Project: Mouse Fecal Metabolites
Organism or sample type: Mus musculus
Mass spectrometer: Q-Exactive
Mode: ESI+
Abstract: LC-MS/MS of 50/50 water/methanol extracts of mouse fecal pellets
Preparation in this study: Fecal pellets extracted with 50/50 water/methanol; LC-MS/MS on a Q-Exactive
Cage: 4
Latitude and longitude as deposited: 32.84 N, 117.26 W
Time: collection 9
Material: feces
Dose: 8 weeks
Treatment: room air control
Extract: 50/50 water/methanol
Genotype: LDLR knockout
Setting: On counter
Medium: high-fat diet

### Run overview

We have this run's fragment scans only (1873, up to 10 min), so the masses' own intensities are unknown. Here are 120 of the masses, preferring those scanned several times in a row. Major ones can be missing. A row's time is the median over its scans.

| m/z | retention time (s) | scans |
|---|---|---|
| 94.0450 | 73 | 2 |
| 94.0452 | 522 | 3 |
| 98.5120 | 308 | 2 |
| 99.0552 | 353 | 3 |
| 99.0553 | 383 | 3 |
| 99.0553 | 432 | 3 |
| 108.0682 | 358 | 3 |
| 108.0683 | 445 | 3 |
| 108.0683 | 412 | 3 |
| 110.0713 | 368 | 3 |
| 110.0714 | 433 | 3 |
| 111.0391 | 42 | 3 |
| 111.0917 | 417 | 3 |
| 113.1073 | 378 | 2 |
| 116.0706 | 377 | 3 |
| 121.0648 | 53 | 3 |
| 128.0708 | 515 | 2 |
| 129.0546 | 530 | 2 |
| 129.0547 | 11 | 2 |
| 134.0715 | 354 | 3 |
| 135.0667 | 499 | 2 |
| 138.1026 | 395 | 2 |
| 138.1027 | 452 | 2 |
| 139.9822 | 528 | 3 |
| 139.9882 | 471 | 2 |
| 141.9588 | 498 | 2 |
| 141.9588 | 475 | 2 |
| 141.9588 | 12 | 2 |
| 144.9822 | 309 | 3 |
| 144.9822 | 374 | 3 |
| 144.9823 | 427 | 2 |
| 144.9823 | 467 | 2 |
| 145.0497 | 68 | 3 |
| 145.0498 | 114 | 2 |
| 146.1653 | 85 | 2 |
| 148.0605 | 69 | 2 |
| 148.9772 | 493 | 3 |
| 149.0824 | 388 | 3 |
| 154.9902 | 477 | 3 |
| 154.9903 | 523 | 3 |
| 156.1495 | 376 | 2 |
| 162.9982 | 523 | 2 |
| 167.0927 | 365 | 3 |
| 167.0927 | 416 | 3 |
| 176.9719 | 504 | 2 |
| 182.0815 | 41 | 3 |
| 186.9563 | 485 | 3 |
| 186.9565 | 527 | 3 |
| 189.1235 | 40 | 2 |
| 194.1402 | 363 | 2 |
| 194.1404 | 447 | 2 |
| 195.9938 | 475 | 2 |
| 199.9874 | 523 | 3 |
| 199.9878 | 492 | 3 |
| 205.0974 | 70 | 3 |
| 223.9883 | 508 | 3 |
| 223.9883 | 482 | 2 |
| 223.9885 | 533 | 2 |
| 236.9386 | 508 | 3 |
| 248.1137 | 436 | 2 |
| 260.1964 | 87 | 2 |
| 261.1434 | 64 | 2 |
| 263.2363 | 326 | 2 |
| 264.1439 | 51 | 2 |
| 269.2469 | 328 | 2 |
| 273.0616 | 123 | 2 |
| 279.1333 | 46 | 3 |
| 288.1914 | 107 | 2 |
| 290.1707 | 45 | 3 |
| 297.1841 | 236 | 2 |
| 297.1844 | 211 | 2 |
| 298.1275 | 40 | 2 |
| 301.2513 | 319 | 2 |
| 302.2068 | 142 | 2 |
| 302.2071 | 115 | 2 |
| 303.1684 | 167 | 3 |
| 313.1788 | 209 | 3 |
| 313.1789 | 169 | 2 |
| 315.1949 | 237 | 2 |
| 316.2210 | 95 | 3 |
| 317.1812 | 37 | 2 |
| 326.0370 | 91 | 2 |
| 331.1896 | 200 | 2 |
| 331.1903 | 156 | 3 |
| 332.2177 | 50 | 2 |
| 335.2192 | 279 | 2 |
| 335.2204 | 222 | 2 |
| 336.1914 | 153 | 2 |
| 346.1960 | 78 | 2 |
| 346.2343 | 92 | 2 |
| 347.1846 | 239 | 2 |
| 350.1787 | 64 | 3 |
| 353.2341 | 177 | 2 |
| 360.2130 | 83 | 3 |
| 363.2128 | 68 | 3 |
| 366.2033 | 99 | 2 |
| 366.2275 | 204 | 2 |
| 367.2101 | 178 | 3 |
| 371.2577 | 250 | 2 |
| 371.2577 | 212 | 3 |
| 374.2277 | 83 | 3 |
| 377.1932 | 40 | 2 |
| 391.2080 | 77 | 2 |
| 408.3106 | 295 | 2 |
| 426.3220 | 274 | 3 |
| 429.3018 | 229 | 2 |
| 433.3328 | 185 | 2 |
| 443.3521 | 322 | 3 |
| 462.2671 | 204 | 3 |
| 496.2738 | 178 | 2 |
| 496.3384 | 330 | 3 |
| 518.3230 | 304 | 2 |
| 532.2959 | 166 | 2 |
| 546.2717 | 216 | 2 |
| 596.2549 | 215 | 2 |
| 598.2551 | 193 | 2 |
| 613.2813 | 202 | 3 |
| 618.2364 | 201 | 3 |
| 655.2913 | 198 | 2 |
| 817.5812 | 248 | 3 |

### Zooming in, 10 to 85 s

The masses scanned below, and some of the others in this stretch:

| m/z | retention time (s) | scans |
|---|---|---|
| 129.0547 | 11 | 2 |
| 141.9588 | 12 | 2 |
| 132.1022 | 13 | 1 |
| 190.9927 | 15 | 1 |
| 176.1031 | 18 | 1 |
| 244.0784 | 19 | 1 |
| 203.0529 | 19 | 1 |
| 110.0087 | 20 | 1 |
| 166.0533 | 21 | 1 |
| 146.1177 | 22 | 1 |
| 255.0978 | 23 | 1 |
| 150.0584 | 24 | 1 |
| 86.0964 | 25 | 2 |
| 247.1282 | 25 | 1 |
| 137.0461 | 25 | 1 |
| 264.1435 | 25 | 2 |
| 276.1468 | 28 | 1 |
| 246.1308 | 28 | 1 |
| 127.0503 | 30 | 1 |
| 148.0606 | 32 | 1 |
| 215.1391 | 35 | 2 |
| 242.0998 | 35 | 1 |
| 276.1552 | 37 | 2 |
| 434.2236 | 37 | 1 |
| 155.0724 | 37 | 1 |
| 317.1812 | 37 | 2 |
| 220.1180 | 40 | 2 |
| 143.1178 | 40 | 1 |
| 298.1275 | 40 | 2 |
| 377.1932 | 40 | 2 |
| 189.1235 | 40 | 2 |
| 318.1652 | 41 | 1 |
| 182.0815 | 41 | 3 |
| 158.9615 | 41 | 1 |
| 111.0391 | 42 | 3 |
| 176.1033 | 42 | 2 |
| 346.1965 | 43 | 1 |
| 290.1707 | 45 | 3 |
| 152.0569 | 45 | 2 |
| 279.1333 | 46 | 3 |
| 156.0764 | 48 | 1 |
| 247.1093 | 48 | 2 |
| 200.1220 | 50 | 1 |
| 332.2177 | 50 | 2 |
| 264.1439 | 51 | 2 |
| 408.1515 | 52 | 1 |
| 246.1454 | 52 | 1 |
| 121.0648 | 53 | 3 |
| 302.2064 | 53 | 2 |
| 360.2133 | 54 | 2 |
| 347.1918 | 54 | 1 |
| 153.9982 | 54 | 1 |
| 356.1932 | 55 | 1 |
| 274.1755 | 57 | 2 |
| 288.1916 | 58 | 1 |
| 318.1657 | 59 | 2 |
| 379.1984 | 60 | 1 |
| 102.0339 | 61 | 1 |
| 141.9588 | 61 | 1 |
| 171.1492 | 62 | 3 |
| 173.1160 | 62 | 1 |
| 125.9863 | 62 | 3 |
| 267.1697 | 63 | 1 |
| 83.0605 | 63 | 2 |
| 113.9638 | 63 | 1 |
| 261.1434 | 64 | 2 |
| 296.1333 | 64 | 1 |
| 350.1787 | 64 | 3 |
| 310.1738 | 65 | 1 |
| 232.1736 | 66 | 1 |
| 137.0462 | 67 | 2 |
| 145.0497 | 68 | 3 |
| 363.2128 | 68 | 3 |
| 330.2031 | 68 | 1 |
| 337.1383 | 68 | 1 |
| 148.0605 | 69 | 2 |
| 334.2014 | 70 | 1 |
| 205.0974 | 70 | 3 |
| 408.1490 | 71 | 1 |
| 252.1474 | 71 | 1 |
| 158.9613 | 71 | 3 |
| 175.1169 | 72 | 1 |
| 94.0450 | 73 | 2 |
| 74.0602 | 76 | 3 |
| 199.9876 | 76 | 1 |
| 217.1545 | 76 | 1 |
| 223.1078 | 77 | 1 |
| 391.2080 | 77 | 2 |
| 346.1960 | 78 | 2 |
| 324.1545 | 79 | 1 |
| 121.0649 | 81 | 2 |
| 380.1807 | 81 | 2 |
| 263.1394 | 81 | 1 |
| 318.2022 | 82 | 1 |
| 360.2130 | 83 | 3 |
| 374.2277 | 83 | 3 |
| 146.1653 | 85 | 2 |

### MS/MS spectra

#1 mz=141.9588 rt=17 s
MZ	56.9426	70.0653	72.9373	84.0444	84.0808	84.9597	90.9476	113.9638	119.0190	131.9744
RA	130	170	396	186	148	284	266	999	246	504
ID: Reads as iron adduct ion (FeC3H4NO2+). Estimated probability 0.97.

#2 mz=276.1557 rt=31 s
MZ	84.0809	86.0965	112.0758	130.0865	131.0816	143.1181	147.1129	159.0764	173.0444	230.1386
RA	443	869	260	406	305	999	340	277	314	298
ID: C11H22N3O5+; most likely C11H21N3O5 as [M+H]+. No structure assigned. This scan alone may not settle the call. Estimated probability 0.80.
Chance of each structure for C11H21N3O5 [M+H]+: Ser-Gly-Leu, CC(C)CC(NC(=O)CNC(=O)C(N)CO)C(=O)O: 0.15; Ser-Gly-Ile, CCC(C)C(NC(=O)CNC(=O)C(N)CO)C(=O)O: 0.06; other: 0.79
Peaks: 173.0444 C7H9O5+; 159.0764 C6H11N2O3+; 147.1129 C6H15N2O2+; 143.1181 C7H15N2O+; 131.0816 C5H11N2O2+; 130.0865 C6H12NO2+; 112.0758 C6H10NO+; 86.0965 C5H12N+; 84.0809 C5H10N+

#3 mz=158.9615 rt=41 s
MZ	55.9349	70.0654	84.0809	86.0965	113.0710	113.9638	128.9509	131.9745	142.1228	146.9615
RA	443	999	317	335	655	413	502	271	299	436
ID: Likely salt cluster ion. Estimated probability 0.97.

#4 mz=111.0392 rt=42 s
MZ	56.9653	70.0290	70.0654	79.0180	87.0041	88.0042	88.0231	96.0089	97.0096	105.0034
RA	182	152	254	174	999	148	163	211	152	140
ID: Unknown.

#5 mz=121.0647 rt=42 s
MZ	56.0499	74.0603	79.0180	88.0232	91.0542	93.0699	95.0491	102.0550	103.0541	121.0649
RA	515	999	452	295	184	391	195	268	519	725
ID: Losses from the precursor: H2O to 103.0541, CO to 93.0699, CH2O to 91.0542, C3H6 to 79.0180. Fragments with one fitting formula: 103.0541 C8H7+, 93.0699 C7H9+, 91.0542 C7H7+, 79.0180 C5H3O+. Commonly read as 91.0542 (benzyl or tropylium), though other structures fit.

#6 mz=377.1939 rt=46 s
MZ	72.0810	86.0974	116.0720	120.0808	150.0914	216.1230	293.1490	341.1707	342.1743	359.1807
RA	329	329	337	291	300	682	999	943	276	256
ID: C16H29N2O8+; most likely C16H28N2O8 as [M+H]+. No structure assigned. Estimated probability 0.88. Class: Carboxylic acids and derivatives.
Chance of each structure for C16H28N2O8 [M+H]+: CC(C)C(NCC(=O)C(O)C(O)C(O)CO)C(=O)N1CCCC1C(=O)O (in silico): 0.09; CC(C)C(NCC1(O)OC(CO)C(O)C1O)C(=O)N1CCCC1C(=O)O (in silico): 0.05; other: 0.86
Peaks: 359.1807 C16H27N2O7+ (loss of H2O); 341.1707 C16H25N2O6+ (loss of 2 H2O); 293.1490 C15H21N2O4+; 216.1230 C10H18NO4+; 150.0914 C9H12NO+; 120.0808 C8H10N+; 86.0974 C5H12N+; 72.0810 C4H10N+

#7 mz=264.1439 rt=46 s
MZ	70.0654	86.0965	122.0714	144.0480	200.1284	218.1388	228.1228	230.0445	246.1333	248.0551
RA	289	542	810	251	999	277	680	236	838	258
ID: Ion formula probably C11H22NO6+. Estimated probability 0.89.
Peaks: 246.1333 C11H20NO5+ (loss of H2O); 228.1228 C11H18NO4+ (loss of 2 H2O); 218.1388 C10H20NO4+ (loss of CH2O2); 200.1284 C10H18NO3+ (loss of CH2O2 + H2O); 86.0965 C5H12N+; 70.0654 C4H8N+

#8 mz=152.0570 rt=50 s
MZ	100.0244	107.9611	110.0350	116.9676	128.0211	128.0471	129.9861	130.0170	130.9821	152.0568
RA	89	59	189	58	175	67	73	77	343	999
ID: The ion is C5H6N5O+.

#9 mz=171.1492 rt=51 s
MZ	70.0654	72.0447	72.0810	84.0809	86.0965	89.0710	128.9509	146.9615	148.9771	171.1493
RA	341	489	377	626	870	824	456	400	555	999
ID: C9H19N2O+; most likely C9H18N2O as [M+H]+. No structure assigned. Estimated probability 0.83.
Peaks: 171.1493 C9H19N2O+ precursor; 89.0710 C3H9N2O+ (loss of C6H10); 86.0965 C5H12N+ (loss of C4H7NO); 84.0809 C5H10N+ (loss of C4H9NO); 72.0810 C4H10N+ (loss of C5H9NO); 72.0447 C3H6NO+ (loss of C6H13N); 70.0654 C4H8N+

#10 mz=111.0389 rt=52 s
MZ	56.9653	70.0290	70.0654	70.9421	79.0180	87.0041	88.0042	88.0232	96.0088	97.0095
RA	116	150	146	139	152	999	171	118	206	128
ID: Unassigned.

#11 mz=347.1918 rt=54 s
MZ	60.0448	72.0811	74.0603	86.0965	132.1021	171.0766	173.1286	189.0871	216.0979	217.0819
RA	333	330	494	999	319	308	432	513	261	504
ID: C14H27N4O6+; most likely C14H26N4O6 as [M+H]+. No structure assigned. Estimated probability 0.85.
Peaks: 217.0819 C8H13N2O5+; 216.0979 C8H14N3O4+; 189.0871 C7H13N2O4+; 173.1286 C8H17N2O2+; 171.0766 C7H11N2O3+; 132.1021 C6H14NO2+; 86.0965 C5H12N+; 74.0603 C3H8NO+; 72.0811 C4H10N+; 60.0448 C2H6NO+

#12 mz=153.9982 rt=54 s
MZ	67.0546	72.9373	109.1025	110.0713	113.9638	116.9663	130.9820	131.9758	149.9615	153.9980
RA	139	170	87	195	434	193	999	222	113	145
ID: Likely inorganic or metal-containing ion. Estimated probability 0.80.

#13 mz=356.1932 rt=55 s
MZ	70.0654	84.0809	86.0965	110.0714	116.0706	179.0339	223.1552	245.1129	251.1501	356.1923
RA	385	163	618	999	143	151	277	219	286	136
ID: [M+H]+ of C15H25N5O5; a weak lead is CCC(C)C(NC(=O)C(N)Cc1cnc[nH]1)C(=O)NC(CO)C(=O)O or something close to it. Estimated probability 0.50. Class: Polypeptides.
Peaks: 356.1923 C15H26N5O5+ precursor; 251.1501 C12H19N4O2+; 245.1129 C10H17N2O5+; 116.0706 C5H10NO2+; 110.0714 C5H8N3+; 86.0965 C5H12N+; 84.0809 C5H10N+; 70.0654 C4H8N+

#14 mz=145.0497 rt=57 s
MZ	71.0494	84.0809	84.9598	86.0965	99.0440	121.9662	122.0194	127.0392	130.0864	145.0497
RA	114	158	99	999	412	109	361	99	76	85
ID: Losses from the precursor: CH2O2 to 99.0440, C2H2O3 to 71.0494.

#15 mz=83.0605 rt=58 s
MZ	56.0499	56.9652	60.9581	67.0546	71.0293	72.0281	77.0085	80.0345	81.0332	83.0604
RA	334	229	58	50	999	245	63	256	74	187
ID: Losses from the precursor: HCN to 56.0499. Fragments with one fitting formula: 56.0499 C3H6N+.

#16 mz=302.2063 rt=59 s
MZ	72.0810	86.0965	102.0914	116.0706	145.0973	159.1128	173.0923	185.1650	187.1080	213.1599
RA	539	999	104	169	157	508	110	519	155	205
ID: [M+H]+ of C14H27N3O4; a weak lead is Val-Ala-Ile, CCC(C)C(NC(=O)C(C)NC(=O)C(N)C(C)C)C(=O)O or something close to it. Estimated probability 0.51. Class: Polypeptides.
Peaks: 213.1599 C11H21N2O2+ (loss of C3H7NO2); 187.1080 C8H15N2O3+; 185.1650 C10H21N2O+; 173.0923 C7H13N2O3+; 159.1128 C7H15N2O2+; 145.0973 C6H13N2O2+; 116.0706 C5H10NO2+; 102.0914 C5H12NO+; 86.0965 C5H12N+; 72.0810 C4H10N+

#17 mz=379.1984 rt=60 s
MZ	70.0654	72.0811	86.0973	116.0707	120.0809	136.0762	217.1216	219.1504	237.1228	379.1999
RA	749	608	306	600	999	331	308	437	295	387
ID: [M+H]+ of C18H26N4O5; a weak lead is Val-Phe-Asn, CC(C)C(N)C(=O)NC(Cc1ccccc1)C(=O)NC(CC(N)=O)C(=O)O or something close to it. Estimated probability 0.52. Class: Polypeptides.
Chance of each structure for C18H26N4O5 [M+H]+: Val-Phe-Asn, CC(C)C(N)C(=O)NC(Cc1ccccc1)C(=O)NC(CC(N)=O)C(=O)O: 0.41; Phe-Val-Asn, CC(C)C(NC(=O)C(N)Cc1ccccc1)C(=O)NC(CC(N)=O)C(=O)O: 0.11; other: 0.48
Peaks: 379.1999 C18H27N4O5+ precursor; 237.1228 C12H17N2O3+; 219.1504 C13H19N2O+; 217.1216 C14H17O2+; 136.0762 C8H10NO+; 120.0809 C8H10N+; 116.0707 C5H10NO2+; 86.0973 C5H12N+; 72.0811 C4H10N+; 70.0654 C4H8N+

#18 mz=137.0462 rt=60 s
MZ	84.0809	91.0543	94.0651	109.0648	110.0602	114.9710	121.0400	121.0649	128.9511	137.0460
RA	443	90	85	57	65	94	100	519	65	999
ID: Ion formula probably C5H5N4O+. This scan alone may not settle the call.

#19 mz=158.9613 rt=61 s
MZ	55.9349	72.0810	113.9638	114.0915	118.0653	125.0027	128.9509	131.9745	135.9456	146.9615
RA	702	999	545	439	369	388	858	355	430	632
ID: Likely salt cluster ion. Estimated probability 0.97.

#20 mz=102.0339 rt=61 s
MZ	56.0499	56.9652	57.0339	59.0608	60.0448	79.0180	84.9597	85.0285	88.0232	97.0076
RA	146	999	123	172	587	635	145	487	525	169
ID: Not annotated.

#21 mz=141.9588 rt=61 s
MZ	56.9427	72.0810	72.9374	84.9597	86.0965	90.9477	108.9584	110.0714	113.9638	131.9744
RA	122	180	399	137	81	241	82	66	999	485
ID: Likely inorganic or metal-containing ion. Estimated probability 0.80.

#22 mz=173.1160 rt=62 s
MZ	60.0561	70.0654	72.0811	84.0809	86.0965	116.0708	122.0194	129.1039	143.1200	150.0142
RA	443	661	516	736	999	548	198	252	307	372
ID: Fragments with one fitting formula: 116.0708 C5H10NO2+.

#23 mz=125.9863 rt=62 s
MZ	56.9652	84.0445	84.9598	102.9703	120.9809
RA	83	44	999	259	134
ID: Reads as calcium adduct ion (CaC3H4NO2+). Estimated probability 0.65.

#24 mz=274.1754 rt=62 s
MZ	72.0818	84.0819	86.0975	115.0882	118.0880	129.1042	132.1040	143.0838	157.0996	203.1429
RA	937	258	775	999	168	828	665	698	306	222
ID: Ion formula probably C12H24N3O4+. This ion alone may not settle the call. Some main peaks are unassigned, so the spectrum may be mixed.

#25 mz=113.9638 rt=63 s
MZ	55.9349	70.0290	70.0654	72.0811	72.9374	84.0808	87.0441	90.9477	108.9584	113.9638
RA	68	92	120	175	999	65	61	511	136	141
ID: Reads as iron adduct ion (FeC2H4NO+). Estimated probability 0.97.

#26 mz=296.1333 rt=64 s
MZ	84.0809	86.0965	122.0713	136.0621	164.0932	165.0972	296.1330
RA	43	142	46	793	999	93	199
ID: [M+H]+ of C12H17N5O4; a weak lead is N6,N6-Dimethyladenosine, CN(C)c1ncnc2c1ncn2C1OC(CO)C(O)C1O or something close to it. Estimated probability 0.65. Class: Purine nucleosides.
Peaks: 296.1330 C12H18N5O4+ precursor; 164.0932 C7H10N5+; 136.0621 C5H6N5+; 122.0713 C6H8N3+; 86.0965 C5H12N+; 84.0809 C5H10N+

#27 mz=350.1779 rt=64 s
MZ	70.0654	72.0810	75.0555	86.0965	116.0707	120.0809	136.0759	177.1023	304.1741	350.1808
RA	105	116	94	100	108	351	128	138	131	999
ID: Ion formula probably C15H28NO8+. This scan alone may not settle the call. Estimated probability 0.58.
Peaks: 350.1808 C15H28NO8+ precursor; 304.1741 C14H26NO6+ (loss of CH2O2); 136.0759 C8H10NO+; 120.0809 C8H10N+; 116.0707 C5H10NO2+; 86.0965 C5H12N+; 72.0810 C4H10N+; 70.0654 C4H8N+

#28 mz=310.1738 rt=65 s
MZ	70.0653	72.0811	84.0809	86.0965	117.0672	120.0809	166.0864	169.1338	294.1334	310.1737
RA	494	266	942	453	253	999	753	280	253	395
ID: Ion formula probably C13H25N3NaO4+. This scan alone may not settle the call. Estimated probability 0.72.
Peaks: 310.1737 C13H25N3NaO4+ precursor; 169.1338 C9H17N2O+; 166.0864 C9H12NO2+; 120.0809 C8H10N+; 86.0965 C5H12N+; 84.0809 C5H10N+; 72.0811 C4H10N+; 70.0653 C4H8N+

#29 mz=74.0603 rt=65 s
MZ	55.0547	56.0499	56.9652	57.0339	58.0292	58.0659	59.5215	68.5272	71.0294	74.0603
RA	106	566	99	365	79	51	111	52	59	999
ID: The ion is C3H8NO+. May be an in-source fragment. Estimated probability 1.00.
Peaks: 74.0603 C3H8NO+ precursor; 58.0292 C2H4NO+ (loss of CH4); 57.0339 C3H5O+ (loss of NH3); 56.0499 C3H6N+ (loss of H2O)

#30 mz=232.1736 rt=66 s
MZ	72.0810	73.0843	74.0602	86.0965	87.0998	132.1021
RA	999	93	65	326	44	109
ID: [M+H]+ of C11H22N2O3; a weak lead is H-Ile-Val-OH, CCC(C)C(N)C(=O)NC(C(=O)O)C(C)C or something close to it. Estimated probability 0.64. Class: Carboxylic acids and derivatives. The selected precursor is its M+1 isotope peak.

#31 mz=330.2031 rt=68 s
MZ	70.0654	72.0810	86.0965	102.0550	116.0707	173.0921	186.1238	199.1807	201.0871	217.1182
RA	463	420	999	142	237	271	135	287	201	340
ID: C15H28N3O5+; most likely C15H27N3O5 as [M+H]+. No structure assigned. Estimated probability 0.85.
Peaks: 217.1182 C9H17N2O4+; 201.0871 C8H13N2O4+; 199.1807 C11H23N2O+; 186.1238 C8H16N3O2+; 173.0921 C7H13N2O3+; 116.0707 C5H10NO2+; 102.0550 C4H8NO2+; 86.0965 C5H12N+; 72.0810 C4H10N+; 70.0654 C4H8N+

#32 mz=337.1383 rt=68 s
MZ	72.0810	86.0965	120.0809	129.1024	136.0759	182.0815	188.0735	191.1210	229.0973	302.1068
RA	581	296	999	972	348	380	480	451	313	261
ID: Fragments with one fitting formula: 120.0809 C8H10N+, 86.0965 C5H12N+, 72.0810 C4H10N+. Commonly read as 120.0809 (phenylalanine immonium), 86.0965 (leucine or isoleucine immonium), though other structures fit.

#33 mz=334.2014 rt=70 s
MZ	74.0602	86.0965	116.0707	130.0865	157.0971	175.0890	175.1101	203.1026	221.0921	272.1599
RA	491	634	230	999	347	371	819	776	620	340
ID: Fragments with one fitting formula: 116.0707 C5H10NO2+, 86.0965 C5H12N+, 74.0602 C3H8NO+. Commonly read as 86.0965 (leucine or isoleucine immonium), though other structures fit.

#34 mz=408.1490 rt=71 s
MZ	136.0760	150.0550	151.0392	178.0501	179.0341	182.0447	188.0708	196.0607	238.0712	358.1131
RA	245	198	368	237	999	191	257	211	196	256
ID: C16H26NO11+; most likely C16H25NO11 as [M+H]+. No structure assigned. Estimated probability 0.87. Class: Organooxygen compounds.
Chance of each structure for C16H25NO11 [M+H]+: COC1(C(=O)O)CC(O)C(NC(C)=O)C(C(OC(C)=O)C(O)COC(C)=O)O1 (in silico): 0.08; COC1(C(=O)O)CC(OC(C)=O)C(NC(C)=O)C(C(O)C(O)COC(C)=O)O1: 0.04; other: 0.88
Peaks: 358.1131 C15H20NO9+; 196.0607 C9H10NO4+; 188.0708 C11H10NO2+; 182.0447 C8H8NO4+; 179.0341 C9H7O4+; 178.0501 C9H8NO3+; 151.0392 C8H7O3+; 150.0550 C8H8NO2+; 136.0760 C8H10NO+

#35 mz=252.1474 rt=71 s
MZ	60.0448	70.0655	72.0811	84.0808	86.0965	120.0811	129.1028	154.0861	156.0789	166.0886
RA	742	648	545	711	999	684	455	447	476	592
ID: Fragments with one fitting formula: 120.0811 C8H10N+, 86.0965 C5H12N+, 84.0808 C5H10N+, 72.0811 C4H10N+, 70.0655 C4H8N+, 60.0448 C2H6NO+. Commonly read as 120.0811 (phenylalanine immonium), 86.0965 (leucine or isoleucine immonium), 84.0808 (lysine or pipecolate immonium), though other structures fit.

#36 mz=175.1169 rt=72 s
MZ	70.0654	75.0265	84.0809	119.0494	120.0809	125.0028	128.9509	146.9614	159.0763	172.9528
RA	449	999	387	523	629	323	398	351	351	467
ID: No confident match or formula.

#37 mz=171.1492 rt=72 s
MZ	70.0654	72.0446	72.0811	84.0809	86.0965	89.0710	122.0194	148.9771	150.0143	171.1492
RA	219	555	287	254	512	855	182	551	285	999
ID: C9H19N2O+; most likely C9H18N2O as [M+H]+. No structure assigned. Estimated probability 0.76.
Peaks: 171.1492 C9H19N2O+ precursor; 89.0710 C3H9N2O+ (loss of C6H10); 86.0965 C5H12N+ (loss of C4H7NO); 84.0809 C5H10N+ (loss of C4H9NO); 72.0811 C4H10N+ (loss of C5H9NO); 72.0446 C3H6NO+ (loss of C6H13N); 70.0654 C4H8N+

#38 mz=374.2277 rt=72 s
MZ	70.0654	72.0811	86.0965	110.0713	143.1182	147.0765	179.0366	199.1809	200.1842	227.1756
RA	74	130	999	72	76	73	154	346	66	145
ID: C17H32N3O6+; most likely C17H31N3O6 as [M+H]+. No structure assigned. Estimated probability 0.98.
Chance of each structure for C17H31N3O6 [M+H]+: Leu-Leu-Glu, CC(C)CC(N)C(=O)NC(CC(C)C)C(=O)NC(CCC(=O)O)C(=O)O: 0.11; Ile-Leu-Glu, CCC(C)C(N)C(=O)NC(CC(C)C)C(=O)NC(CCC(=O)O)C(=O)O: 0.06; Ile-Ile-Glu, CCC(C)C(N)C(=O)NC(C(=O)NC(CCC(=O)O)C(=O)O)C(C)CC: 0.04; other: 0.79
Peaks: 227.1756 C12H23N2O2+; 199.1809 C11H23N2O+; 147.0765 C5H11N2O3+; 143.1182 C7H15N2O+; 110.0713 C5H8N3+; 86.0965 C5H12N+; 72.0811 C4H10N+; 70.0654 C4H8N+

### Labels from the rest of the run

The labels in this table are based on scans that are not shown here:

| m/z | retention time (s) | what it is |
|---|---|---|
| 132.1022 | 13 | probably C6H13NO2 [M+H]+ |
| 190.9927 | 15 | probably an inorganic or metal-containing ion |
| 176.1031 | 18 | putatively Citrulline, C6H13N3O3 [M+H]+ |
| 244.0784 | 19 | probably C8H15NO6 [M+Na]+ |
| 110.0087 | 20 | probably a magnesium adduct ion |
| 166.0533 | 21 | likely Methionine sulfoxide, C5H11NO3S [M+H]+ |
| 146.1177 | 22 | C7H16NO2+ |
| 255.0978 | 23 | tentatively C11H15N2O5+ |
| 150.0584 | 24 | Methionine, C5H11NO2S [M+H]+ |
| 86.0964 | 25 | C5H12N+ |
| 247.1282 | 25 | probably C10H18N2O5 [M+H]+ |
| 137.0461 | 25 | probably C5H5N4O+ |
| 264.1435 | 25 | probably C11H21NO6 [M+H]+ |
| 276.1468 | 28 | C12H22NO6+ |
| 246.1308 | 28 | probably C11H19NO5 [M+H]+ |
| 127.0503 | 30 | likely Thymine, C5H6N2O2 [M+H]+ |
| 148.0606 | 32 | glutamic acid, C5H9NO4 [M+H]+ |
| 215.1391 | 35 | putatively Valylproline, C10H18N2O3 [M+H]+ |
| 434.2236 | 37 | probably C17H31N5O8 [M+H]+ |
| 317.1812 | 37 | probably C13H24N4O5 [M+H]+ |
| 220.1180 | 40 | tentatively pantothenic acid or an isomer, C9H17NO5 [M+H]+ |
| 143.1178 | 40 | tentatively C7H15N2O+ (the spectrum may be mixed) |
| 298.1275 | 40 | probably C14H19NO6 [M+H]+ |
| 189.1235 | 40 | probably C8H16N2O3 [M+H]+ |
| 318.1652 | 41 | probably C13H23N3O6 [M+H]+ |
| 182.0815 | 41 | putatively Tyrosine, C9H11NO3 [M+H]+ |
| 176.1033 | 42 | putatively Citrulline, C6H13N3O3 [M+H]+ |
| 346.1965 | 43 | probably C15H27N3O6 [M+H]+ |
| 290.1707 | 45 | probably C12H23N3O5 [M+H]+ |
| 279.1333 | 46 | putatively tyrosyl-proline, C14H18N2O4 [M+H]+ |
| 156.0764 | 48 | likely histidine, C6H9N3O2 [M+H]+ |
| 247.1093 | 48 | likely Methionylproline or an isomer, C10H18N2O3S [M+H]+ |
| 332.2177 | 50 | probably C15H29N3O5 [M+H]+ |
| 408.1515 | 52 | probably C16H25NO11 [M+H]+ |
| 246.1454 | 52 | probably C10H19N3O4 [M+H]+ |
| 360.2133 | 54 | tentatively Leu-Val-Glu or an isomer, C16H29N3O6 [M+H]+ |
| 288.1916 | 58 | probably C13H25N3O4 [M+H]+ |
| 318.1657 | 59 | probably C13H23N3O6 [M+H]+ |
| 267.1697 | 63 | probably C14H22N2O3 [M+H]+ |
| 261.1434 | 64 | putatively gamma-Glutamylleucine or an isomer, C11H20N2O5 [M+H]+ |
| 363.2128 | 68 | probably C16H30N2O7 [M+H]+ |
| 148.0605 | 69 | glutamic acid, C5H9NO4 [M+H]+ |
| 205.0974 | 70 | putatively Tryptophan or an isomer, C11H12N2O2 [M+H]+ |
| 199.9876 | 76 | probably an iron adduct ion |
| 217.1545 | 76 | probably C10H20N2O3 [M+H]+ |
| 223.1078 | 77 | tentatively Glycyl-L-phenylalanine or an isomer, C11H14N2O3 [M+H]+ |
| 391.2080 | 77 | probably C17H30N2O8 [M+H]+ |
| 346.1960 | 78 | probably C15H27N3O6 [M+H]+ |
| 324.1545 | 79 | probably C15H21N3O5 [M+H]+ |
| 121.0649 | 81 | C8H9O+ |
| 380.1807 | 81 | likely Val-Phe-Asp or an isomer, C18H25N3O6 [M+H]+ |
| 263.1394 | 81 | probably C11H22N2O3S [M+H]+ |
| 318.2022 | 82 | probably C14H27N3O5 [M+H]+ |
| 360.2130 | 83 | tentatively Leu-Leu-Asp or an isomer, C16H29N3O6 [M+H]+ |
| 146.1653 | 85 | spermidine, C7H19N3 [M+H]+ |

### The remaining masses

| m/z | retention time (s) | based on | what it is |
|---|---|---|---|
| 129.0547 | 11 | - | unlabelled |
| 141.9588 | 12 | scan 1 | probably an iron adduct ion |
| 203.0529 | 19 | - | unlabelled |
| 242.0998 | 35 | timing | probably [M+Na]+ of the molecule that gives 220.1180 (tentatively pantothenic acid or an isomer) |
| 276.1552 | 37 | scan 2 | probably C11H21N3O5 [M+H]+ |
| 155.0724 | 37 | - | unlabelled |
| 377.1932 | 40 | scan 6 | probably C16H28N2O8 [M+H]+ |
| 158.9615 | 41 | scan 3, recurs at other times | probably a salt cluster ion (perhaps background, or a peak's tail) |
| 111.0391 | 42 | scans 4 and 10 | unlabelled |
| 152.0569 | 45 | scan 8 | probably C5H6N5O+ |
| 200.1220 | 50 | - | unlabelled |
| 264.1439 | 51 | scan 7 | tentatively C11H22NO6+ |
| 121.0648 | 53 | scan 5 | unlabelled |
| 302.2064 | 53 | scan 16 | tentatively Val-Ala-Ile or an isomer, C14H27N3O4 [M+H]+ |
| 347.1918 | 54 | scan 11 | probably C14H26N4O6 [M+H]+ |
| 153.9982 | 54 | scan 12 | probably an inorganic or metal-containing ion |
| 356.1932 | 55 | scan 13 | tentatively CCC(C)C(NC(=O)C(N)Cc1cnc[nH]1)C(=O)NC(CO)C(=O)O or an isomer, C15H25N5O5 [M+H]+ |
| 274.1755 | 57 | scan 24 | tentatively C12H24N3O4+ (the spectrum may be mixed) |
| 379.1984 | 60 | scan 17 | tentatively Val-Phe-Asn or an isomer, C18H26N4O5 [M+H]+ |
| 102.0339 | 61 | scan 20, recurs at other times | unlabelled (perhaps background, or a peak's tail) |
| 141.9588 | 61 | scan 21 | probably an inorganic or metal-containing ion |
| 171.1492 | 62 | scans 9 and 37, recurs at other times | probably C9H18N2O [M+H]+ (perhaps background, or a peak's tail) |
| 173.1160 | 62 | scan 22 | unlabelled |
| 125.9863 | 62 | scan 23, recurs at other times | probably a calcium adduct ion (perhaps background, or a peak's tail) |
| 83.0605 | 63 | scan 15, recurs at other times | unlabelled (perhaps background, or a peak's tail) |
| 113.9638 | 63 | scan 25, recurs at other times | probably an iron adduct ion (perhaps background, or a peak's tail) |
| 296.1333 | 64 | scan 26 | tentatively N6,N6-Dimethyladenosine or an isomer, C12H17N5O4 [M+H]+ |
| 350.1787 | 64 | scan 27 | tentatively C15H28NO8+ |
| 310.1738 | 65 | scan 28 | tentatively C13H25N3NaO4+ |
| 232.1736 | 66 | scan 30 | perhaps an isotope peak of C11H23N2O3+ |
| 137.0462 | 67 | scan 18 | tentatively C5H5N4O+ |
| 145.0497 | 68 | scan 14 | unlabelled |
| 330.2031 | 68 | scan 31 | probably C15H27N3O5 [M+H]+ |
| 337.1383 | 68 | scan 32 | unlabelled |
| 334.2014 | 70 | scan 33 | unlabelled |
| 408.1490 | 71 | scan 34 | probably C16H25NO11 [M+H]+ |
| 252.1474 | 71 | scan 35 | unlabelled |
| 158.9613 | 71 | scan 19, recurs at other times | probably a salt cluster ion (perhaps background, or a peak's tail) |
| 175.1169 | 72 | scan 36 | unlabelled |
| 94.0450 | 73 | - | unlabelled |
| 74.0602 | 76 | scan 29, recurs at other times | C3H8NO+ (perhaps background, or a peak's tail) |
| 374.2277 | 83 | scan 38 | probably C17H31N3O6 [M+H]+ |

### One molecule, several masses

- At 40 s, 2 masses probably come from one molecule, tentatively pantothenic acid or an isomer (C9H17NO5): 220.1180 [M+H]+ and 242.0998 [M+Na]+.